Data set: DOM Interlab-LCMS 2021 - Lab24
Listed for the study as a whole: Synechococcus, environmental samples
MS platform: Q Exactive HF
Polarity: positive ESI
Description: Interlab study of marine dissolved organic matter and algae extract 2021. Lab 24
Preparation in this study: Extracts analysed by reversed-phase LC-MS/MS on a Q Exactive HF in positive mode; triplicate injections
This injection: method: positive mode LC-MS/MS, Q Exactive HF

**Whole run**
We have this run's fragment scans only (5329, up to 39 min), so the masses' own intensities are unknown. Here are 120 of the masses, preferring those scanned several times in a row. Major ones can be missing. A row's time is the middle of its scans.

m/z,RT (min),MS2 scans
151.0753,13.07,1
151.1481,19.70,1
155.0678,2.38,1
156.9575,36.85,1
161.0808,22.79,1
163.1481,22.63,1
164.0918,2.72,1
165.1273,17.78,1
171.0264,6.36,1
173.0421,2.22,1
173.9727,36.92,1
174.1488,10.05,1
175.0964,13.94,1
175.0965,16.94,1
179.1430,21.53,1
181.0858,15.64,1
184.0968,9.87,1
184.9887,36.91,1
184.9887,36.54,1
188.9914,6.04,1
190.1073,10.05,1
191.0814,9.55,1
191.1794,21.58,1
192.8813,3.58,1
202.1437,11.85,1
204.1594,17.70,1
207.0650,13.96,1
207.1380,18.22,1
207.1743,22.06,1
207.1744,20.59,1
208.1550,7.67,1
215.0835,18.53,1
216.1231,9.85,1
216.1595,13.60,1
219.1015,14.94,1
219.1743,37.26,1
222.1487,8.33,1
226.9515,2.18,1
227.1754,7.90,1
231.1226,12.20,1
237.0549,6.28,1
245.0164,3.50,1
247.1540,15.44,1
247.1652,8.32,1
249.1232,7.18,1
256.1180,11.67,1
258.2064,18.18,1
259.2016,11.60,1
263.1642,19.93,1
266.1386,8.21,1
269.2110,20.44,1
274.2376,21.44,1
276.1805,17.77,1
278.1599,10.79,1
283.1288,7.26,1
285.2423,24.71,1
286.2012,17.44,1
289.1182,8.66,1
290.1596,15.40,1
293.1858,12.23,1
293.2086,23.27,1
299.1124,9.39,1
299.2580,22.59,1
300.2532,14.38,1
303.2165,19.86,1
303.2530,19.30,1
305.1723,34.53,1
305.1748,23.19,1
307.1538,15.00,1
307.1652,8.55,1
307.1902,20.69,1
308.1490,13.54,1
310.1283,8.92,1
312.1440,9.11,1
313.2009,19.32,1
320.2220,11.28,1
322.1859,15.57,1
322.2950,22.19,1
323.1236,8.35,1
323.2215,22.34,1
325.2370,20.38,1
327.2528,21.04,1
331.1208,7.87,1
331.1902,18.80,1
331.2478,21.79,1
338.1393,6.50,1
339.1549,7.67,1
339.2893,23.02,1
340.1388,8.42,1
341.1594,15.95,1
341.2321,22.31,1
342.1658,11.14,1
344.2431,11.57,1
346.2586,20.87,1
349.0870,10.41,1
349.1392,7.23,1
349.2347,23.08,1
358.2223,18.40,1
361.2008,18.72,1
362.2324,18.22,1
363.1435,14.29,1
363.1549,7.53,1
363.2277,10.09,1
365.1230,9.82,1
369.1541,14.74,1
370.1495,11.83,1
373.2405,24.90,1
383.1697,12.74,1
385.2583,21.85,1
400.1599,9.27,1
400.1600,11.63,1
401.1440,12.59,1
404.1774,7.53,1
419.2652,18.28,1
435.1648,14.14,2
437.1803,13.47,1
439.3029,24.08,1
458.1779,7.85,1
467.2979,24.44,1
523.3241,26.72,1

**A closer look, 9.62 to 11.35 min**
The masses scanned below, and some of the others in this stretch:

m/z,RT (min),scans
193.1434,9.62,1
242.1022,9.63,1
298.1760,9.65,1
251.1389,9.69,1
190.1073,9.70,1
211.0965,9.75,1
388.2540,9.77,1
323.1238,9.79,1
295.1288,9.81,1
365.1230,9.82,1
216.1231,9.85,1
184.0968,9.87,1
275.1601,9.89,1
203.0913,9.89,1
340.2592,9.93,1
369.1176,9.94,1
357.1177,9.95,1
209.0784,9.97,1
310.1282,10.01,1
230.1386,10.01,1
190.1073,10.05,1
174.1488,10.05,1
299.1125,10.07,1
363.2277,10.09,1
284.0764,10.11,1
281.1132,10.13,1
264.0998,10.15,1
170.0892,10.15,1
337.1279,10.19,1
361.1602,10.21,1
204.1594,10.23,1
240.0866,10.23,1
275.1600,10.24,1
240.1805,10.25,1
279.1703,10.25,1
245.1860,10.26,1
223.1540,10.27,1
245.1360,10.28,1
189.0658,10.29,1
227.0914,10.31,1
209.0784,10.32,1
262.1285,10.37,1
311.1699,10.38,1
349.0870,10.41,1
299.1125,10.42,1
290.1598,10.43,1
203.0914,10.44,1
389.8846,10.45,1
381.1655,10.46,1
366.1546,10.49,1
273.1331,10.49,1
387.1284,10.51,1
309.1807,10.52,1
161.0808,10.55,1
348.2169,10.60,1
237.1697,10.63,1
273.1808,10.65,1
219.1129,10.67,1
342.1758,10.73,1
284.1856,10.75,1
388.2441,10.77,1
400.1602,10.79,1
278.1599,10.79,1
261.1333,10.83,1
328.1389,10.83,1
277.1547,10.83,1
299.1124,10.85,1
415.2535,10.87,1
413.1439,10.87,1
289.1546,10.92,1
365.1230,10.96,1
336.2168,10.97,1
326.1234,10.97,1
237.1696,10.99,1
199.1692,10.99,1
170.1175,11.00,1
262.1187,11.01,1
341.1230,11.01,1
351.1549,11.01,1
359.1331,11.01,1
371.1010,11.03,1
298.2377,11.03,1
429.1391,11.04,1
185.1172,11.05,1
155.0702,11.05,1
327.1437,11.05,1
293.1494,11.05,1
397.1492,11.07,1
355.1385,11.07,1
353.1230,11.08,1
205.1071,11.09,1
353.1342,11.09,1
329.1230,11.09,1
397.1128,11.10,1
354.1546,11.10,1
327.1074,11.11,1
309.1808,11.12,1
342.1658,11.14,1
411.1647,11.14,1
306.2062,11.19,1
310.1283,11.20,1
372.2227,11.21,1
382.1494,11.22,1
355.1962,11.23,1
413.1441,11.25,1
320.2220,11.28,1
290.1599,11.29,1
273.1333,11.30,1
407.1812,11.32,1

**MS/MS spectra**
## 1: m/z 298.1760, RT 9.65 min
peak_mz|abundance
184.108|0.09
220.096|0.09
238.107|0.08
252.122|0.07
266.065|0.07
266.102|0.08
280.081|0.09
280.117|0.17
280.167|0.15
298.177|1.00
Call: Losses from the precursor: H2O to 280.167.

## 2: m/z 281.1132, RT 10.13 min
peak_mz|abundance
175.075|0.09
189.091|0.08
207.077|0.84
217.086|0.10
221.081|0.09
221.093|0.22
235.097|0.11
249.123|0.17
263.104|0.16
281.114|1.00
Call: Ion C13H17N2O5+, likely [M+H]+ of C13H16N2O5; structure open. (p = 0.82).
Fragment ions: 175.075 C11H11O2+ (C2H6N2O3 lost); 189.091 C12H13O2+ (CH4N2O3 lost); 207.077 C10H11N2O3+ (C3H6O2 lost); 221.081 C12H13O4+ (CH4N2O lost); 221.093 C11H13N2O3+ (C2H4O2 lost); 281.114 precursor

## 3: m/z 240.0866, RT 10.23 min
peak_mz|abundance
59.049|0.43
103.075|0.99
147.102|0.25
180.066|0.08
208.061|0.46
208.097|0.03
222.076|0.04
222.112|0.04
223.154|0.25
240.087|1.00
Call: The ion is C11H14NO5+. (p = 0.99).
Fragment ions: 59.049 C3H7O+ (C8H7NO4 lost); 103.075 C5H11O2+ (C6H3NO3 lost); 180.066 C9H10NO3+ (C2H4O2 lost); 208.061 C10H10NO4+ (CH4O lost); 222.076 C11H12NO4+ (H2O lost); 240.087 precursor

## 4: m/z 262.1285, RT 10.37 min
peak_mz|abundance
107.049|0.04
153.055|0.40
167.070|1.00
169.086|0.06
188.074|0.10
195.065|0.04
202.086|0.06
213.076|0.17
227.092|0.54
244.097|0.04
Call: Ion C11H20NO6+, likely [M+NH4]+ of C11H16O6; structure open. (p = 0.97).
Fragment ions: 107.049 C7H7O+; 153.055 C8H9O3+; 167.070 C9H11O3+; 169.086 C9H13O3+ (C2H7NO3 lost); 195.065 C10H11O4+; 213.076 C10H13O5+; 227.092 C11H15O5+ (H2O + NH3 lost)

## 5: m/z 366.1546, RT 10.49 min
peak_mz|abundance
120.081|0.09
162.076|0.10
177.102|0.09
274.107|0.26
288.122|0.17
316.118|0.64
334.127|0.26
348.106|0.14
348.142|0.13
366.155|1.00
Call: Ion C18H24NO7+, likely [M+H]+ of C18H23NO7; structure open. (p = 0.82).
Fragment ions: 120.081 C8H10N+; 162.076 C6H12NO4+; 274.107 C15H16NO4+ (C3H8O3 lost); 288.122 C16H18NO4+ (C2H6O3 lost); 316.118 C17H18NO5+; 366.155 precursor

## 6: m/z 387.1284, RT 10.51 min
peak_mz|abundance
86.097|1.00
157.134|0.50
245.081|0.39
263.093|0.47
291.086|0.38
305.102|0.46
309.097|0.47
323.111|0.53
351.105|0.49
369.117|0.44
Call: Losses from the precursor: H2O to 369.117. Low-mass fragments fit 157.134 C8H17N2O+, 86.097 C5H12N+. Often a marker: 86.097 (leucine or isoleucine immonium); isomers are possible.

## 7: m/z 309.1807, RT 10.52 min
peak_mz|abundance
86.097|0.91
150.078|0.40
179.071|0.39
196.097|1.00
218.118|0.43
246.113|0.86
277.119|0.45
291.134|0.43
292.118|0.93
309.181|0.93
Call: Ion formula probably C16H25N2O4+. This spectrum alone may not be enough to confirm it. (p = 0.75).
Fragment ions: 86.097 C5H12N+; 179.071 C10H11O3+ (C6H14N2O lost); 196.097 C10H14NO3+ (C6H11NO lost); 218.118 C13H16NO2+ (C3H9NO2 lost); 246.113 C14H16NO3+; 309.181 precursor

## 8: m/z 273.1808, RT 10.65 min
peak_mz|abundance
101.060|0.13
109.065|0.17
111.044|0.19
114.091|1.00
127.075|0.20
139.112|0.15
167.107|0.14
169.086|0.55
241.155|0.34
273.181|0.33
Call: Ion C13H25N2O4+, likely [M+H]+ of C13H24N2O4; structure open. (p = 0.96). Class: Fatty Acyls.
Fragment ions: 101.060 C5H9O2+ (C8H16N2O2 lost); 109.065 C7H9O+ (C6H16N2O3 lost); 111.044 C6H7O2+ (C7H18N2O2 lost); 114.091 C6H12NO+ (C7H13NO3 lost); 127.075 C7H11O2+ (C6H14N2O2 lost); 139.112 C9H15O+ (C4H10N2O3 lost); 167.107 C10H15O2+ (C3H10N2O2 lost); 169.086 C9H13O3+ (C4H12N2O lost); 241.155 C12H21N2O3+ (CH4O lost); 273.181 precursor

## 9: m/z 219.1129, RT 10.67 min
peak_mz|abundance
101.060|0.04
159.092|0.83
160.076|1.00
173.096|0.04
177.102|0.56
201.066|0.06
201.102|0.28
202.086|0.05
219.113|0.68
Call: Level 3: related to the [M+H]+ ion of C5:0 Serotonin, CCCCC(=O)NCCc1c[nH]c2ccc(O)cc12, with -C3H6 (-42.0470 Da). Ion C12H15N2O2+, neutral C12H14N2O2. The formula is firmer than the structure.
Fragment ions: 159.092 C10H11N2+ (C2H4O2 lost); 160.076 C10H10NO+ (C2H5NO lost); 177.102 C10H13N2O+ (C2H2O lost); 201.102 C12H13N2O+ (H2O lost); 202.086 C12H12NO2+ (NH3 lost); 219.113 precursor

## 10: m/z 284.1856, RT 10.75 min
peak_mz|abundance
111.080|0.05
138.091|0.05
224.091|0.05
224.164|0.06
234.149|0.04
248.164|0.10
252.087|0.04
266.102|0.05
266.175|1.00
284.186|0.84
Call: The ion is C15H26NO4+. (p = 1.00).
Fragment ions: 111.080 C7H11O+ (C8H15NO3 lost); 138.091 C8H12NO+ (C7H14O3 lost); 224.164 C13H22NO2+ (C2H4O2 lost); 234.149 C14H20NO2+; 248.164 C15H22NO2+ (2 H2O lost); 266.175 C15H24NO3+ (H2O lost); 284.186 precursor

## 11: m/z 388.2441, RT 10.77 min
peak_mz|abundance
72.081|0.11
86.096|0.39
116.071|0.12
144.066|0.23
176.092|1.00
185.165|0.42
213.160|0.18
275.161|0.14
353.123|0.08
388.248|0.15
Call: Ion C18H34N3O6+, likely [M+H]+ of C18H33N3O6; structure open. (p = 0.96). Class: Polypeptides.
Fragment ions: 72.081 C4H10N+; 86.096 C5H12N+; 116.071 C5H10NO2+; 144.066 C6H10NO3+; 176.092 C7H14NO4+; 185.165 C10H21N2O+; 213.160 C11H21N2O2+ (C7H13NO4 lost); 275.161 C12H23N2O5+ (C6H11NO lost); 388.248 precursor

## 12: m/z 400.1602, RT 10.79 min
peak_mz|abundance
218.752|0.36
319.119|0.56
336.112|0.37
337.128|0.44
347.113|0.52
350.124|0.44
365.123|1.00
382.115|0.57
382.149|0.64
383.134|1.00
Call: The ion is C18H26NO9+. (p = 0.99).
Fragment ions: 337.128 C17H21O7+ (CH5NO2 lost); 347.113 C18H19O7+ (2 H2O + NH3 lost); 350.124 C17H20NO7+; 365.123 C18H21O8+ (H2O + NH3 lost); 382.149 C18H24NO8+ (H2O lost); 383.134 C18H23O9+ (NH3 lost)

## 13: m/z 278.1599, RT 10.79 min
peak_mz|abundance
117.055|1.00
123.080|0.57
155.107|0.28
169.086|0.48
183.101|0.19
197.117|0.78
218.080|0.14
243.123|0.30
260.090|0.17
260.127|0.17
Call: Ion C12H24NO6+, likely [M+NH4]+ of C12H20O6; structure open. (p = 0.94).
Fragment ions: 117.055 C5H9O3+ (C7H15NO3 lost); 123.080 C8H11O+; 155.107 C9H15O2+ (C3H9NO4 lost); 169.086 C9H13O3+; 183.101 C10H15O3+; 197.117 C11H17O3+; 243.123 C12H19O5+ (H2O + NH3 lost)

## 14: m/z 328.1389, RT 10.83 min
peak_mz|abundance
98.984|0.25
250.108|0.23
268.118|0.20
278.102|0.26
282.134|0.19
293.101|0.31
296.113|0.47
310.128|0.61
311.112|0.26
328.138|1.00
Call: Ion C15H22NO7+, likely [M+H]+ of C15H21NO7; structure open. (p = 0.84).
Fragment ions: 250.108 C13H16NO4+ (C2H6O3 lost); 268.118 C13H18NO5+ (C2H4O2 lost); 278.102 C14H16NO5+; 282.134 C14H20NO5+ (CH2O2 lost); 293.101 C15H17O6+ (H2O + NH3 lost); 296.113 C14H18NO6+ (CH4O lost); 310.128 C15H20NO6+ (H2O lost); 311.112 C15H19O7+ (NH3 lost); 328.138 precursor

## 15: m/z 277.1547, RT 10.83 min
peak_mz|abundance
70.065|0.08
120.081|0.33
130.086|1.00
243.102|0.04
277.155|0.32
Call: The ion is C15H21N2O3+. (p = 0.99). Class: Carboxylic acids and derivatives.
Fragment ions: 70.065 C4H8N+; 120.081 C8H10N+ (C7H11NO3 lost); 130.086 C6H12NO2+ (C9H9NO lost); 277.155 precursor

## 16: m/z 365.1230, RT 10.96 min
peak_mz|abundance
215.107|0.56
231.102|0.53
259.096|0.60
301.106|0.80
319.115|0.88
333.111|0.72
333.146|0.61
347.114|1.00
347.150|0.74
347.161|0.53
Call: Ion C18H21O8+, likely [M+H]+ of C18H20O8; structure open. (p = 0.84).
Fragment ions: 215.107 C14H15O2+ (C4H6O6 lost); 231.102 C14H15O3+ (C4H6O5 lost); 259.096 C15H15O4+ (C3H6O4 lost); 301.106 C17H17O5+ (CH2O2 + H2O lost); 347.114 C18H19O7+ (H2O lost)

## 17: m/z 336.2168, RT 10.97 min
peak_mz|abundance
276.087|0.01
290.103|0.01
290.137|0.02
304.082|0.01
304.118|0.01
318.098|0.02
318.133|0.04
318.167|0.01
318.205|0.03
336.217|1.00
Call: Ion formula probably C19H30NO4+.

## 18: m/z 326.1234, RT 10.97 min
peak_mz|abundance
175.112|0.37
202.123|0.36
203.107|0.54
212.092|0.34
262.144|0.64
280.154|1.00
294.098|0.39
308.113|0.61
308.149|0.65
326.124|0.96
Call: The ion is C15H20NO7+. (p = 0.96).
Fragment ions: 175.112 C12H15O+ (C3H5NO6 lost); 202.123 C13H16NO+ (C2H4O6 lost); 203.107 C13H15O2+ (C2H5NO5 lost); 212.092 C10H14NO4+ (C5H6O3 lost); 294.098 C14H16NO6+ (CH4O lost); 308.113 C15H18NO6+ (H2O lost); 326.124 precursor

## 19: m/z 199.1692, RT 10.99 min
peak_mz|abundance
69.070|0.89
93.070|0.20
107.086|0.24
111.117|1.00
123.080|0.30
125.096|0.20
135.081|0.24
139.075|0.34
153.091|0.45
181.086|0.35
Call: Ion C12H23O2+, likely [M+H]+ of C12H22O2; structure open. (p = 0.78).
Fragment ions: 69.070 C5H9+ (C7H14O2 lost); 93.070 C7H9+; 107.086 C8H11+; 111.117 C8H15+ (C4H8O2 lost); 125.096 C8H13O+ (C4H10O lost)

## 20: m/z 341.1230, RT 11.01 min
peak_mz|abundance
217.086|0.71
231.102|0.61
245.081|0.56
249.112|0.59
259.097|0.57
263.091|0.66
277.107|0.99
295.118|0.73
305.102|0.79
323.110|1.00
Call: Ion C16H21O8+, likely [M+H]+ of C16H20O8; structure open. (p = 0.93).
Fragment ions: 217.086 C13H13O3+ (C3H8O5 lost); 231.102 C14H15O3+ (C2H6O5 lost); 245.081 C14H13O4+; 249.112 C14H17O4+ (C2H4O4 lost); 259.097 C15H15O4+; 263.091 C14H15O5+ (C2H6O3 lost); 277.107 C15H17O5+ (CH2O2 + H2O lost); 295.118 C15H19O6+ (CH2O2 lost); 305.102 C16H17O6+ (2 H2O lost)

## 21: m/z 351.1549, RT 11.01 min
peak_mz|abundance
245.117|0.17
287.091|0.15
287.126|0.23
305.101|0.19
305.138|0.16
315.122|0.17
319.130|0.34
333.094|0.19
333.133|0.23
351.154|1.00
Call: Ion formula probably C17H23N2O6+. This spectrum alone may not be enough to confirm it. (p = 0.70).
Fragment ions: 245.117 C15H17O3+ (C2H6N2O3 lost); 319.130 C16H19N2O5+ (CH4O lost); 351.154 precursor

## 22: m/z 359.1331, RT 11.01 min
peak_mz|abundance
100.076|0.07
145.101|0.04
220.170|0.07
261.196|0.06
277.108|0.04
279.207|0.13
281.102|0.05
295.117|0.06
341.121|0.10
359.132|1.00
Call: Losses from the precursor: CH2O2 + H2O to 295.117. Low-mass fragments fit 145.101 C11H13+, 100.076 C5H10NO+.

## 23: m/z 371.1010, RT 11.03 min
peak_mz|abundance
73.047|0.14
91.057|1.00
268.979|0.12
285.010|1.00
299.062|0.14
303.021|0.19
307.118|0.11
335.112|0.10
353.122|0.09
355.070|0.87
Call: Reads as siloxane background ion. (p = 0.54)

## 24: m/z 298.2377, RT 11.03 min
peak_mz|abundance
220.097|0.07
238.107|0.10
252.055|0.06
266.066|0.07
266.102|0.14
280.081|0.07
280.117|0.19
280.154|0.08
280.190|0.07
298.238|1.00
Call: No confident match or formula.

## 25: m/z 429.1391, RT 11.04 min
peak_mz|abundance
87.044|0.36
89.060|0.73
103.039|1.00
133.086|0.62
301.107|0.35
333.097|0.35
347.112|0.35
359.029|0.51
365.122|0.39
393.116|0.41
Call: Low-mass fragments fit 133.086 C6H13O3+, 103.039 C4H7O3+, 89.060 C4H9O2+, 87.044 C4H7O2+. Often a marker: 133.086 (polyethylene glycol unit), 89.060 (polyethylene glycol unit); isomers are possible.

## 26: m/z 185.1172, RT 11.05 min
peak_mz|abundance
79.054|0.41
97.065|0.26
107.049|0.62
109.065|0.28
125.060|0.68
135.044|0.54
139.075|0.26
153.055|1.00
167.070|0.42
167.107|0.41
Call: Ion C10H17O3+, likely [M+H]+ of C10H16O3; structure open. (p = 0.85).
Fragment ions: 79.054 C6H7+ (C4H10O3 lost); 97.065 C6H9O+ (C4H8O2 lost); 107.049 C7H7O+; 109.065 C7H9O+ (C3H8O2 lost); 125.060 C7H9O2+ (C3H8O lost); 139.075 C8H11O2+ (C2H6O lost); 167.107 C10H15O2+ (H2O lost)

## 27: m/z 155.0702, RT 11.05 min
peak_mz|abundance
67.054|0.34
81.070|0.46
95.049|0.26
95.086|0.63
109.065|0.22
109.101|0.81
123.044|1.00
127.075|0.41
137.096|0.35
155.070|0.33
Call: Ion C8H11O3+, likely [M+H]+ of C8H10O3; structure open. (p = 0.73).
Fragment ions: 67.054 C5H7+ (C3H4O3 lost); 81.070 C6H9+ (C2H2O3 lost); 95.049 C6H7O+ (C2H4O2 lost); 109.065 C7H9O+ (CH2O2 lost); 123.044 C7H7O2+ (CH4O lost); 127.075 C7H11O2+ (CO lost); 155.070 precursor

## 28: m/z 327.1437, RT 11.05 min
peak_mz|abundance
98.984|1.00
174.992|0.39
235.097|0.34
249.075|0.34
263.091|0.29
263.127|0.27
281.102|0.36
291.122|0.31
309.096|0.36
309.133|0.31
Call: Ion C16H23O7+, likely [M+H]+ of C16H22O7; structure open. This scan alone may not settle the call. (p = 0.72).
Fragment ions: 235.097 C13H15O4+ (C3H8O3 lost); 249.075 C13H13O5+; 263.091 C14H15O5+; 263.127 C15H19O4+ (CH2O2 + H2O lost); 281.102 C14H17O6+ (C2H6O lost); 309.133 C16H21O6+ (H2O lost)

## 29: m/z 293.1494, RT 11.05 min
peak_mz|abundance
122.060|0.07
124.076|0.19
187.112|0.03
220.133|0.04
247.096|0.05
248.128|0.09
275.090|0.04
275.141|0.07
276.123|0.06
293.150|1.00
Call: Ion C15H21N2O4+, likely [M+H]+ of C15H20N2O4; structure open. (p = 0.80).
Fragment ions: 122.060 C7H8NO+ (C8H13NO3 lost); 124.076 C7H10NO+ (C8H11NO3 lost); 187.112 C13H15O+ (C2H6N2O3 lost); 220.133 C13H18NO2+ (C2H3NO2 lost); 247.096 C14H15O4+ (CH6N2 lost); 248.128 C14H18NO3+ (CH3NO lost); 276.123 C15H18NO4+ (NH3 lost); 293.150 precursor

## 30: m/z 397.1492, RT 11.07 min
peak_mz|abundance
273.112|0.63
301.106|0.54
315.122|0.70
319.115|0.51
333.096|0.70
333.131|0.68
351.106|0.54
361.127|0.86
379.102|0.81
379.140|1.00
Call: Ion C19H25O9+, likely [M+H]+ of C19H24O9; structure open. (p = 0.97).
Fragment ions: 273.112 C16H17O4+ (C3H8O5 lost); 315.122 C18H19O5+

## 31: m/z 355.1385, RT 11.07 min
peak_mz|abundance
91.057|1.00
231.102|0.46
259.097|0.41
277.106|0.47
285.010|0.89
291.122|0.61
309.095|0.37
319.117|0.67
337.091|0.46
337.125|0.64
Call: Ion C17H23O8+, likely [M+H]+ of C17H22O8; structure open. (p = 0.93).
Fragment ions: 231.102 C14H15O3+ (C3H8O5 lost); 259.097 C15H15O4+; 291.122 C16H19O5+ (CH2O2 + H2O lost); 319.117 C17H19O6+ (2 H2O lost)

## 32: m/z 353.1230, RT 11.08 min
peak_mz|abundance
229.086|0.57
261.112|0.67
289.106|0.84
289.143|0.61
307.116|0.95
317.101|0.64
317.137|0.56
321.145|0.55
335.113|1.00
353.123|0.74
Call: Ion C17H21O8+, likely [M+H]+ of C17H20O8; structure open. (p = 0.86).
Fragment ions: 229.086 C14H13O3+ (C3H8O5 lost); 261.112 C15H17O4+ (C2H4O4 lost); 289.106 C16H17O5+ (CH2O2 + H2O lost); 317.101 C17H17O6+ (2 H2O lost); 335.113 C17H19O7+ (H2O lost); 353.123 precursor

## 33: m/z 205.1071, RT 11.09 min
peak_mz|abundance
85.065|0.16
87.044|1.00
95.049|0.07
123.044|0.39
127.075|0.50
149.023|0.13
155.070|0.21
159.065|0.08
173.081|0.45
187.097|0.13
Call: Ion C9H17O5+, likely [M+H]+ of C9H16O5; structure open. (p = 0.98).
Fragment ions: 85.065 C5H9O+ (C4H8O4 lost); 87.044 C4H7O2+ (C5H10O3 lost); 95.049 C6H7O+; 123.044 C7H7O2+; 127.075 C7H11O2+ (C2H6O3 lost); 155.070 C8H11O3+; 159.065 C7H11O4+ (C2H6O lost); 173.081 C8H13O4+ (CH4O lost); 187.097 C9H15O4+ (H2O lost)

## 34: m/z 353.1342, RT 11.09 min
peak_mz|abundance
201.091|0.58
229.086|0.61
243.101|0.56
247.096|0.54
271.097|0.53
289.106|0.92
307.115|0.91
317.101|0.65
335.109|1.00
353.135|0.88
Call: Ion formula probably C16H21N2O7+. This spectrum alone may not be enough to confirm it. (p = 0.74).
Fragment ions: 201.091 C13H13O2+ (C3H8N2O5 lost); 229.086 C14H13O3+ (C2H8N2O4 lost); 243.101 C15H15O3+ (CH6N2O4 lost); 247.096 C14H15O4+ (C2H6N2O3 lost); 353.135 precursor

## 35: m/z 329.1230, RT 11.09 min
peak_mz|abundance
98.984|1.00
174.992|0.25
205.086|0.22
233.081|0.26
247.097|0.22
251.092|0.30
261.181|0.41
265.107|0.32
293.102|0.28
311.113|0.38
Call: Losses from the precursor: H2O to 311.113, 2 H2O to 293.102, CH2O2 + H2O to 265.107.

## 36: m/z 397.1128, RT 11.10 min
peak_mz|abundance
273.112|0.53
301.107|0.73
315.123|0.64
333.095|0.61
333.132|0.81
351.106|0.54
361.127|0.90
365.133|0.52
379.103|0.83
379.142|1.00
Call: Ion C18H21O10+, likely [M+H]+ of C18H20O10; structure open. (p = 0.89).
Fragment ions: 273.112 C16H17O4+ (C2H4O6 lost); 301.107 C17H17O5+ (CH4O5 lost); 379.103 C18H19O9+ (H2O lost)

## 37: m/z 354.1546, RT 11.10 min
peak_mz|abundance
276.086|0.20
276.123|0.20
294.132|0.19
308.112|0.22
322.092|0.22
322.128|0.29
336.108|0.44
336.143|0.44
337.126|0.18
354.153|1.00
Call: Losses from the precursor: CH4O to 322.128, C2H6O to 308.112.

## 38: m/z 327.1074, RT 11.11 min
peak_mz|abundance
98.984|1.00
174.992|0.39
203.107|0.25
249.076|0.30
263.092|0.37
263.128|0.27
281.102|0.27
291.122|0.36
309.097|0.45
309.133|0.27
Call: Ion C15H19O8+, likely [M+H]+ of C15H18O8; structure open. (p = 0.79).
Fragment ions: 203.107 C13H15O2+ (C2H4O6 lost); 249.076 C13H13O5+ (C2H6O3 lost); 263.092 C14H15O5+ (CH2O2 + H2O lost); 281.102 C14H17O6+ (CH2O2 lost); 309.097 C15H17O7+ (H2O lost)

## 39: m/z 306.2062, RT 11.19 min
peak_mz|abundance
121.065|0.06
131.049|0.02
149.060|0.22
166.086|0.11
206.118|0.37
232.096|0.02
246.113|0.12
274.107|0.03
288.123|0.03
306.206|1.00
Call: Ion C18H28NO3+, likely [M+H]+ of C18H27NO3; structure open. (p = 0.95).
Possible structures for C18H27NO3 [M+H]+ (probability): CC1(C)CC(O)CC(C)(C)N1CCOC(=O)c1ccccc1 (in silico): 0.13; something else: 0.87
Fragment ions: 121.065 C8H9O+ (C10H19NO2 lost); 131.049 C9H7O+ (C9H21NO2 lost); 149.060 C9H9O2+ (C9H19NO lost); 166.086 C9H12NO2+ (C9H16O lost); 206.118 C12H16NO2+ (C6H12O lost); 306.206 precursor

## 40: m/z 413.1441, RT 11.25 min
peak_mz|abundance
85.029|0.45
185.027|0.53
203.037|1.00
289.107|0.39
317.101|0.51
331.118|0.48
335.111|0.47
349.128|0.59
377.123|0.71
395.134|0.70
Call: Ion C19H25O10+, likely [M+H]+ of C19H24O10; structure open. (p = 0.87).
Fragment ions: 85.029 C4H5O2+; 289.107 C16H17O5+ (C3H8O5 lost); 317.101 C17H17O6+; 331.118 C18H19O6+; 349.128 C18H21O7+ (CH2O2 + H2O lost); 377.123 C19H21O8+ (2 H2O lost); 395.134 C19H23O9+ (H2O lost)

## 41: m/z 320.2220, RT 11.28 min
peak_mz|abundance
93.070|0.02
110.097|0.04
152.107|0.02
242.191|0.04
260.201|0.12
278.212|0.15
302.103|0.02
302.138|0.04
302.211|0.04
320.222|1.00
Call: The ion is C19H30NO3+. (p = 1.00).
Fragment ions: 93.070 C7H9+; 110.097 C7H12N+; 152.107 C9H14NO+ (C10H16O2 lost); 242.191 C17H24N+ (C2H6O3 lost); 260.201 C17H26NO+ (C2H4O2 lost); 278.212 C17H28NO2+ (C2H2O lost); 302.211 C19H28NO2+ (H2O lost); 320.222 precursor

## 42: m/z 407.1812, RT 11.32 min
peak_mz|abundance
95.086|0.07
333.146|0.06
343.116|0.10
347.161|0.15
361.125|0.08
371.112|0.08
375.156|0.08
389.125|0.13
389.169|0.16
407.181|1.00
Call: Losses from the precursor: CH4O to 375.156, C2H4O2 to 347.161. Low-mass fragments fit 95.086 C7H11+.

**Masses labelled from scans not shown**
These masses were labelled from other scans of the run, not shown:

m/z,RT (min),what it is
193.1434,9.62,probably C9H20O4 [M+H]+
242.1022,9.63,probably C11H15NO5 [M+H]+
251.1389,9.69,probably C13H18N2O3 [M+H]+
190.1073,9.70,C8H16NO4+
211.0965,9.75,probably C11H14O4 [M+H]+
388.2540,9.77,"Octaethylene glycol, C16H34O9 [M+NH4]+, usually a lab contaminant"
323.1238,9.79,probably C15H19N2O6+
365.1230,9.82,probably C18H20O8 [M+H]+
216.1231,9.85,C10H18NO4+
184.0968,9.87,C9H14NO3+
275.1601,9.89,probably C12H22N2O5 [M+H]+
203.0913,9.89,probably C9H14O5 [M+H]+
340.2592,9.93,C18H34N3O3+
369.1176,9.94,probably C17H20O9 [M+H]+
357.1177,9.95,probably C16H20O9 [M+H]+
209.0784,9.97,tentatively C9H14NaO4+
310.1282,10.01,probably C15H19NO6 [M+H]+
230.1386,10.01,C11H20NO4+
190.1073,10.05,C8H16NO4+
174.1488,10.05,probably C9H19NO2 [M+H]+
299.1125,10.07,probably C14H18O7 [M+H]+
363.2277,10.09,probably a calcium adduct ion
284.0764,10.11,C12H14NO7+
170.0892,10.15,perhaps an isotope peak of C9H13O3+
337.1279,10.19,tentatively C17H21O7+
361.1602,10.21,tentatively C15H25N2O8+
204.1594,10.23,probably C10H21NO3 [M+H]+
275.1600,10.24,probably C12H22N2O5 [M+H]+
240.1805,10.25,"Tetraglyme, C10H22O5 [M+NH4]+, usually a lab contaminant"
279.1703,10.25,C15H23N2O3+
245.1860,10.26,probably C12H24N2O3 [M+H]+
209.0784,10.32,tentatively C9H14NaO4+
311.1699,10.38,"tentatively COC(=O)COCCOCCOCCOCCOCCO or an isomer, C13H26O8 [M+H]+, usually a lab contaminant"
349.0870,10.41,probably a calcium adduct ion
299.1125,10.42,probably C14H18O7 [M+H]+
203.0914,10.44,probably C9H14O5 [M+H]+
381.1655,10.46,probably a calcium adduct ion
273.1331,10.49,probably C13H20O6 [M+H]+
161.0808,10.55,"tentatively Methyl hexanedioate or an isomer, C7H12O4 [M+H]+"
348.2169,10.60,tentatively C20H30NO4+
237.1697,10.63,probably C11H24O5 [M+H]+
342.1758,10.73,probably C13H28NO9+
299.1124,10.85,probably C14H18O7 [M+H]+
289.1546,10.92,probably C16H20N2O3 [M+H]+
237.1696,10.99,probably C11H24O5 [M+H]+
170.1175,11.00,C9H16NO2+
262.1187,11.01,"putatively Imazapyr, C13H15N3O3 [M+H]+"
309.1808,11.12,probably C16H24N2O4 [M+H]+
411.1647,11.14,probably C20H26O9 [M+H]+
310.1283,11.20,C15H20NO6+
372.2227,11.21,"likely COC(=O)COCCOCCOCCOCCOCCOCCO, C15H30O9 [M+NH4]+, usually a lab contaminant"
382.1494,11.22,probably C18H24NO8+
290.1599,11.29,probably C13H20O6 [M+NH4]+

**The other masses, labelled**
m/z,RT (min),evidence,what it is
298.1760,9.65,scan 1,not assigned
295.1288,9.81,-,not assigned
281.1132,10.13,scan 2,probably C13H16N2O5 [M+H]+
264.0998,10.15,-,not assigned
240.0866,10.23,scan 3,C11H14NO5+
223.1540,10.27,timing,"probably [M+H]+ of the molecule that gives 240.1805 (Tetraglyme), usually a lab contaminant"
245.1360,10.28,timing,"probably [M+Na]+ of the molecule that gives 240.1805 (Tetraglyme), usually a lab contaminant"
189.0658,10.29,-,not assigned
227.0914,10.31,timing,probably [M+H-H2O]+ of the molecule that gives 262.1285 (C11H16O6)
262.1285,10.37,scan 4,probably C11H16O6 [M+NH4]+
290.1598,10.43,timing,probably [M+NH4]+ of the molecule that gives 273.1331 (C13H20O6)
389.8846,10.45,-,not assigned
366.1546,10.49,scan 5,probably C18H23NO7 [M+H]+
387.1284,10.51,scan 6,not assigned
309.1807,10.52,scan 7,tentatively C16H25N2O4+
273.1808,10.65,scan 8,probably C13H24N2O4 [M+H]+
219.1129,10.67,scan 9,probably C12H14N2O2 [M+H]+
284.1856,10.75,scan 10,C15H26NO4+
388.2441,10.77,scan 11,probably C18H33N3O6 [M+H]+
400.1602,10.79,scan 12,C18H26NO9+
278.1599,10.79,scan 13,probably C12H20O6 [M+NH4]+
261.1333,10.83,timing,probably [M+H]+ of the molecule that gives 278.1599 (C12H20O6)
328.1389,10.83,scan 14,probably C15H21NO7 [M+H]+
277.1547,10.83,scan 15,C15H21N2O3+
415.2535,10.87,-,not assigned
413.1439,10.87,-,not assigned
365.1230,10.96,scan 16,probably C18H20O8 [M+H]+
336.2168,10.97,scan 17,tentatively C19H30NO4+
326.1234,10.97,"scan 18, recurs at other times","C15H20NO7+ (perhaps background, or a peak's tail)"
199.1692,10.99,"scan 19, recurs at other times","probably C12H22O2 [M+H]+ (perhaps background, or a peak's tail)"
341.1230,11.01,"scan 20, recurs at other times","probably C16H20O8 [M+H]+ (perhaps background, or a peak's tail)"
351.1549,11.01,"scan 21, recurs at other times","tentatively C17H23N2O6+ (perhaps background, or a peak's tail)"
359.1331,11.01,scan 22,not assigned
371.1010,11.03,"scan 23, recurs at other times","probably a siloxane background ion (perhaps background, or a peak's tail)"
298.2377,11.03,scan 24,not assigned
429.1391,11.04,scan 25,not assigned
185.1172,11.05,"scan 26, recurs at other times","probably C10H16O3 [M+H]+ (perhaps background, or a peak's tail)"
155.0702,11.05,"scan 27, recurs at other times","probably C8H10O3 [M+H]+ (perhaps background, or a peak's tail)"
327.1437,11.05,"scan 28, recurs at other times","probably C16H22O7 [M+H]+ (perhaps background, or a peak's tail)"
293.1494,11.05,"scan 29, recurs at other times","probably C15H20N2O4 [M+H]+ (perhaps background, or a peak's tail)"
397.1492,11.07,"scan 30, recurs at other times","probably C19H24O9 [M+H]+ (perhaps background, or a peak's tail)"
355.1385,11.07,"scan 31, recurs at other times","probably C17H22O8 [M+H]+ (perhaps background, or a peak's tail)"
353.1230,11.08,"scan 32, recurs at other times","probably C17H20O8 [M+H]+ (perhaps background, or a peak's tail)"
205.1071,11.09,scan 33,probably C9H16O5 [M+H]+
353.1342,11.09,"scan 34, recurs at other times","tentatively C16H21N2O7+ (perhaps background, or a peak's tail)"
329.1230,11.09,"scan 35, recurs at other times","not assigned (perhaps background, or a peak's tail)"
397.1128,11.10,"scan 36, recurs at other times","probably C18H20O10 [M+H]+ (perhaps background, or a peak's tail)"
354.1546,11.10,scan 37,not assigned
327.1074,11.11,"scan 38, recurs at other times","probably C15H18O8 [M+H]+ (perhaps background, or a peak's tail)"
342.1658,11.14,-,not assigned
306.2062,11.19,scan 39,probably C18H27NO3 [M+H]+
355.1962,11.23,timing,"probably [M+H]+ of the molecule that gives 372.2227 (likely COC(=O)COCCOCCOCCOCCOCCOCCO), usually a lab contaminant"
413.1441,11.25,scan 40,probably C19H24O10 [M+H]+
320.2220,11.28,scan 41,C19H30NO3+
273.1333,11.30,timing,probably [M+H]+ of the molecule that gives 290.1599 (C13H20O6)
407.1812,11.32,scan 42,not assigned

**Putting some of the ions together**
- At 10.25 min, 3 masses probably come from one molecule, Tetraglyme (C10H22O5), usually a lab contaminant: 240.1805 [M+NH4]+, 223.1540 [M+H]+ and 245.1360 [M+Na]+.
- At 10.37 min, 2 masses probably come from one molecule, C11H16O6: 262.1285 [M+NH4]+ and 227.0914 [M+H-H2O]+.
- At 10.49 min, 2 masses probably come from one molecule, C13H20O6: 273.1331 [M+H]+ and 290.1598 [M+NH4]+.
- At 10.79 min, 2 masses probably come from one molecule, C12H20O6: 278.1599 [M+NH4]+ and 261.1333 [M+H]+.
- At 11.21 min, 2 masses probably come from one molecule, likely COC(=O)COCCOCCOCCOCCOCCOCCO (C15H30O9), usually a lab contaminant: 372.2227 [M+NH4]+ and 355.1962 [M+H]+.
- At 11.29 min, 2 masses probably come from one molecule, C13H20O6: 290.1599 [M+NH4]+ and 273.1333 [M+H]+.